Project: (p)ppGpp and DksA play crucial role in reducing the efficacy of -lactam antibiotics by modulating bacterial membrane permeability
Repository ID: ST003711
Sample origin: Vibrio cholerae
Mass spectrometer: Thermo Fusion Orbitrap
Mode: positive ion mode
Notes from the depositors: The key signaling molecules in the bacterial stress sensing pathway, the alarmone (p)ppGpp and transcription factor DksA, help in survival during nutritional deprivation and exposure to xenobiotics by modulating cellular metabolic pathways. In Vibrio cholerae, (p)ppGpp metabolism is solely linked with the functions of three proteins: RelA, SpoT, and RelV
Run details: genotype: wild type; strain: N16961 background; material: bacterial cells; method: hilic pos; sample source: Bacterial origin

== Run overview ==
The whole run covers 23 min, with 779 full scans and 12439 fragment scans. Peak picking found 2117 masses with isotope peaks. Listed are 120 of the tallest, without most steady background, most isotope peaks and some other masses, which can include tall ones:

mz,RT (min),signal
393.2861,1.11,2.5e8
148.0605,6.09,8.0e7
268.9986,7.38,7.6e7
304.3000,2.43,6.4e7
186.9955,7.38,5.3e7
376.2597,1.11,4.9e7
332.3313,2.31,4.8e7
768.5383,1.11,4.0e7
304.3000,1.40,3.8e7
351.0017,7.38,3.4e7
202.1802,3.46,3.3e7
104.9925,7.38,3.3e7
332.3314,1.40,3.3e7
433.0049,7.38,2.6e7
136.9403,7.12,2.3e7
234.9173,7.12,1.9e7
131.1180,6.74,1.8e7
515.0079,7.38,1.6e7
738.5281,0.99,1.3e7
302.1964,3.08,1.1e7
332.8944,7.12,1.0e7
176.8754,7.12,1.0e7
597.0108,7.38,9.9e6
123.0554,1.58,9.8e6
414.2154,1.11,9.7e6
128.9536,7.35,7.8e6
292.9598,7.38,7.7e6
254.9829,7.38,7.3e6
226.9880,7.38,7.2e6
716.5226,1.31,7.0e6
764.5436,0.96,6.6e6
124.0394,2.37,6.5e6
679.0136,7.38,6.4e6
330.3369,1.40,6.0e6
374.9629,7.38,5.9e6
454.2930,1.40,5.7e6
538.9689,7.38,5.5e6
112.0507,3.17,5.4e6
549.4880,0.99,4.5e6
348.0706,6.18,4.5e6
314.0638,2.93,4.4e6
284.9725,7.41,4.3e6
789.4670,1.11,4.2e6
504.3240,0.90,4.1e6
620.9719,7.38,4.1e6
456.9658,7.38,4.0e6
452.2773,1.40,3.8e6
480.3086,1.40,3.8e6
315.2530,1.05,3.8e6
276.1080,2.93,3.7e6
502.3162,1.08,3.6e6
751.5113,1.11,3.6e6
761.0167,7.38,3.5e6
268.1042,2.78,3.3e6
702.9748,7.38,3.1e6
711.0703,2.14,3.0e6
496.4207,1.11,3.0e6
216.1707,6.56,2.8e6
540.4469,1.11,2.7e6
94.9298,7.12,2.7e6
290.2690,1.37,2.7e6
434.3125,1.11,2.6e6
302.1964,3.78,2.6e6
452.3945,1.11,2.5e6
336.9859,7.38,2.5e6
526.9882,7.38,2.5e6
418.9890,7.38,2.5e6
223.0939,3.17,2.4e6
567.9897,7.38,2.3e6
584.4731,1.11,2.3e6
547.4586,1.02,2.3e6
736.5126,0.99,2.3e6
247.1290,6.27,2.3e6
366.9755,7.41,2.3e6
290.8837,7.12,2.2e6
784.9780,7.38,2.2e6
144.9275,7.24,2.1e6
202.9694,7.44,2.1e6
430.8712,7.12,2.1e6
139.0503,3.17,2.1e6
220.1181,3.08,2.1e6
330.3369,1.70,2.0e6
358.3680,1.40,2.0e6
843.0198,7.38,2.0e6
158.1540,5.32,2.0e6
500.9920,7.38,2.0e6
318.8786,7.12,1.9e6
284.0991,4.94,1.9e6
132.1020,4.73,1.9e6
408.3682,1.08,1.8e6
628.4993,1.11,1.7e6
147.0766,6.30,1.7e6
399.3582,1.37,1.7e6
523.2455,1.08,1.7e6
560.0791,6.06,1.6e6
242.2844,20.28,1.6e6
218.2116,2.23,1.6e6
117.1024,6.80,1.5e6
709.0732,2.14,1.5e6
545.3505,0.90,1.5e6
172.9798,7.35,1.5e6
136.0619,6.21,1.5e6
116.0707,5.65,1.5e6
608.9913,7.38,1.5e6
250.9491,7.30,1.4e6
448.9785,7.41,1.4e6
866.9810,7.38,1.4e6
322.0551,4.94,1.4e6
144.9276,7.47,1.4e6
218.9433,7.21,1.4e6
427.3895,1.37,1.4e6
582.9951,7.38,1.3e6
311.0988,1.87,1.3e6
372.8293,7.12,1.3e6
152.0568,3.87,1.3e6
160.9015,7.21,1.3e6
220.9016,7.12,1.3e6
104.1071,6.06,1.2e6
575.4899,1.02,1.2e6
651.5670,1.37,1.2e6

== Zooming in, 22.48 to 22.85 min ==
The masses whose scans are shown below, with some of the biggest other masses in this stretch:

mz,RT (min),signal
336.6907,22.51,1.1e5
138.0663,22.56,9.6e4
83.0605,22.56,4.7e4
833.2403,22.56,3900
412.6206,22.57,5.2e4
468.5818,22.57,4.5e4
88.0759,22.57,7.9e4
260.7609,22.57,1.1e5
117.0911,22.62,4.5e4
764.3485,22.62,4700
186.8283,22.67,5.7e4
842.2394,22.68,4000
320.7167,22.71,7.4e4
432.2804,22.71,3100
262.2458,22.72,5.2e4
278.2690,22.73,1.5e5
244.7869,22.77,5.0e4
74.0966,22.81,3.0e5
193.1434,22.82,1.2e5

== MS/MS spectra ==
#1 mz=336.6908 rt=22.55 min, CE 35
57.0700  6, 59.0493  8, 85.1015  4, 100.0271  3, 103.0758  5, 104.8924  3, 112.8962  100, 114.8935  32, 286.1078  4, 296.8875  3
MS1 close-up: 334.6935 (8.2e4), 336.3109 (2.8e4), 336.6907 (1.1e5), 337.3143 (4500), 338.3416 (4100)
Reads as inorganic or metal-containing ion.

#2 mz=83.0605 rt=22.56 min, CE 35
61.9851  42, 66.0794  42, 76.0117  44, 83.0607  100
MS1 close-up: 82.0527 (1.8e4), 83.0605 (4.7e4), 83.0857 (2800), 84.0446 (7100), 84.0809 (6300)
Best ion formula, uncertain: C4H7N2+. Some main peaks are unassigned, so the spectrum may be mixed.

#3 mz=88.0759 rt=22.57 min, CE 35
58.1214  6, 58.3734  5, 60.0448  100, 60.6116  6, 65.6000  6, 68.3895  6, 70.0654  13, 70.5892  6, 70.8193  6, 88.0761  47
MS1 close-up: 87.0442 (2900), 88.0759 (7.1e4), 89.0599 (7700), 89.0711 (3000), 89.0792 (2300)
Likely formula C4H9NO ([M+H]+, ion C4H10NO+).
Ranked candidates for C4H9NO [M+H]+: 0.27 N-ethylacetamide, CCNC(C)=O | 0.08 Butyramide, CCCC(N)=O | 0.65 none of these
Peak formulas, by exact mass: 88.0761 = C4H10NO+ precursor | 70.0654 = C4H8N+ (H2O lost) | 60.0448 = C2H6NO+ (C2H4 lost)

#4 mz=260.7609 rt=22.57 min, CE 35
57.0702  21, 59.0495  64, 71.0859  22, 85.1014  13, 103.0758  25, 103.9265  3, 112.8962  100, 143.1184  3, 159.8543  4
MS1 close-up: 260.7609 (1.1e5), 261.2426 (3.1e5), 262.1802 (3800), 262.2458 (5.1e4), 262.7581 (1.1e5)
Small ions: 59.0495 C3H7O+, 57.0702 C4H9+. The spectrum may be mixed.

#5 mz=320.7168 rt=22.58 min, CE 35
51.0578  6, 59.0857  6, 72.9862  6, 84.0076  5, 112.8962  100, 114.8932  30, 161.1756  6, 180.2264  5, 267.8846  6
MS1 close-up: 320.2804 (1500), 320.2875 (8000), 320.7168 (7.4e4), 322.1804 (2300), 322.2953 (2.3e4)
Reads as inorganic or metal-containing ion.

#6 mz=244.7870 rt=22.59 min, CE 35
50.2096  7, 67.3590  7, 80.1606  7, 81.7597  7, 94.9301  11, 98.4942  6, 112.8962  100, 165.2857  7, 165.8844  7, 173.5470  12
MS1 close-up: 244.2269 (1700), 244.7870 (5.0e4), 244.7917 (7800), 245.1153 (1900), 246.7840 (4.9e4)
Reads as inorganic or metal-containing ion. A better scan would help confirm this.

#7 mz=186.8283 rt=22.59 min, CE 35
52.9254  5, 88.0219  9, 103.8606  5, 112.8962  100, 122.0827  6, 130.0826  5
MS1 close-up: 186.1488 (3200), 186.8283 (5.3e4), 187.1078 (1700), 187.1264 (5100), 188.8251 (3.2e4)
Reads as inorganic or metal-containing ion. A better scan would help confirm this.

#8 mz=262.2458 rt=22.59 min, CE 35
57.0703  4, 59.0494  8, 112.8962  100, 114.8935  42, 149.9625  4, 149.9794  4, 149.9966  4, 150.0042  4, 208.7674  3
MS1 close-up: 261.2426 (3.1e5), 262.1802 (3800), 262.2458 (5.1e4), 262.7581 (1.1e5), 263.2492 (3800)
The ion is C15H33O3+. The selected precursor is its M+1 isotope peak. The spectrum may be mixed.

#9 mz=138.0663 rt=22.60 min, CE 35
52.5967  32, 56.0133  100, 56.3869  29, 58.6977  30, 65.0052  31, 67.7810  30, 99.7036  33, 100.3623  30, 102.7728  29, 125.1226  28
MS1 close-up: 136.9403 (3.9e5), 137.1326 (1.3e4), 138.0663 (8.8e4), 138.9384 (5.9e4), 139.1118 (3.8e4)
The ion is C6H8N3O+. Some main peaks are unassigned, so the spectrum may be mixed.

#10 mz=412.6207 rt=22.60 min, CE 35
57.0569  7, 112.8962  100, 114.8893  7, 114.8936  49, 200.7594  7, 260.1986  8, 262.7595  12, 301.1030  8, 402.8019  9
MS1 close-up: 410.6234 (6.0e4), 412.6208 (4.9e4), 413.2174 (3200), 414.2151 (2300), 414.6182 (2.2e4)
Reads as inorganic or metal-containing ion.

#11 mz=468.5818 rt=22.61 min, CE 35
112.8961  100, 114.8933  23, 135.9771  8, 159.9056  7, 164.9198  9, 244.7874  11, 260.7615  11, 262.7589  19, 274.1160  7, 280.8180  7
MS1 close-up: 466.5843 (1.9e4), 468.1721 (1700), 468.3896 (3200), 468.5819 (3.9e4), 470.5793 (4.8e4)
Reads as inorganic or metal-containing ion.

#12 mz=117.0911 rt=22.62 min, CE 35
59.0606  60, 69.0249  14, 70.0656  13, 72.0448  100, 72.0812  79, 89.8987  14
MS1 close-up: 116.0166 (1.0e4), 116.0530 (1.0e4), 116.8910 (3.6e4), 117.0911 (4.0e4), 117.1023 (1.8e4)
Small ions: 72.0812 C4H10N+, 72.0448 C3H6NO+, 70.0656 C4H8N+, 59.0606 C2H7N2+. The spectrum may be mixed.

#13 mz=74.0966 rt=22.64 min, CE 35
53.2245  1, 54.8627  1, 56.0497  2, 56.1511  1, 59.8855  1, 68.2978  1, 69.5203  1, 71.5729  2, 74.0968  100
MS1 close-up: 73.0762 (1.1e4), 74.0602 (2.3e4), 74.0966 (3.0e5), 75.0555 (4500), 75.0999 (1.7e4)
Best ion formula, uncertain: C4H12N+. A better scan would help confirm this.

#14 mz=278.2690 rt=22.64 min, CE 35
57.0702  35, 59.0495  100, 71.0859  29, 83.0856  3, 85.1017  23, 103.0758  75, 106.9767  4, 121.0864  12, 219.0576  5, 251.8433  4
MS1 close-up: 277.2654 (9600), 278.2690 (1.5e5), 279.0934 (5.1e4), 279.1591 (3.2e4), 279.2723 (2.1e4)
[M+NH4]+ of C15H32O3; a weak lead is 1-[2-(2-methoxyethoxy)ethoxy]decane, CCCCCCCCCCOCCOCCOC or something close to it. Likely class: Organooxygen compounds.
Peak formulas, by exact mass: 121.0864 = C5H13O3+ (C10H23N lost) | 103.0758 = C5H11O2+ | 85.1017 = C6H13+ | 71.0859 = C5H11+ | 59.0495 = C3H7O+ | 57.0702 = C4H9+

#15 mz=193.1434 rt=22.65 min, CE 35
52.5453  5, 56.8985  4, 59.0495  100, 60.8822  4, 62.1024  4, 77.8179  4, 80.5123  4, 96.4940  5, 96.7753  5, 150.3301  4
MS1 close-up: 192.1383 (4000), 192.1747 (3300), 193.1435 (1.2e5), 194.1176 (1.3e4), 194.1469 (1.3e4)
The ion is C9H21O4+. A better scan would help confirm this.
Peak formulas, by exact mass: 59.0495 = C3H7O+ (C6H14O3 lost)

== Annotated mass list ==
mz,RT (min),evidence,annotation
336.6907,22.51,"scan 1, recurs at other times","probably an inorganic or metal-containing ion (perhaps background, or a peak's tail)"
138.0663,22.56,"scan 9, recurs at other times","probably C6H8N3O+ (the spectrum may be mixed) (perhaps background, or a peak's tail)"
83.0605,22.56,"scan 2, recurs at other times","tentatively C4H7N2+ (the spectrum may be mixed) (perhaps background, or a peak's tail)"
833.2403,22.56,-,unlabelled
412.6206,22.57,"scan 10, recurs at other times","probably an inorganic or metal-containing ion (perhaps background, or a peak's tail)"
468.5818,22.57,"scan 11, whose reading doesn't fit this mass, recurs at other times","unlabelled (perhaps background, or a peak's tail)"
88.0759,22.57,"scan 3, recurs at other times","probably C4H9NO [M+H]+ (perhaps background, or a peak's tail)"
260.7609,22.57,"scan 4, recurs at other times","unlabelled (perhaps background, or a peak's tail)"
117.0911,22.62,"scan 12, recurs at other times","unlabelled (perhaps background, or a peak's tail)"
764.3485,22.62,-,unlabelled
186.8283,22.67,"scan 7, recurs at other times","probably an inorganic or metal-containing ion (perhaps background, or a peak's tail)"
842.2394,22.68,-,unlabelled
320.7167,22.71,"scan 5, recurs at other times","probably an inorganic or metal-containing ion (perhaps background, or a peak's tail)"
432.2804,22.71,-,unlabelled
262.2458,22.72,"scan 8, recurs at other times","perhaps an isotope peak of C15H33O3+ (perhaps background, or a peak's tail)"
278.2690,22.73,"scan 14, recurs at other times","tentatively 1-[2-(2-methoxyethoxy)ethoxy]decane or an isomer, C15H32O3 [M+NH4]+, usually a lab contaminant (perhaps background, or a peak's tail)"
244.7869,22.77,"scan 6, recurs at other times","probably an inorganic or metal-containing ion (perhaps background, or a peak's tail)"
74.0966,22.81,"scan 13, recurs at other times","tentatively C4H12N+ (perhaps background, or a peak's tail)"
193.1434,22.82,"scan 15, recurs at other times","probably C9H21O4+ (perhaps background, or a peak's tail)"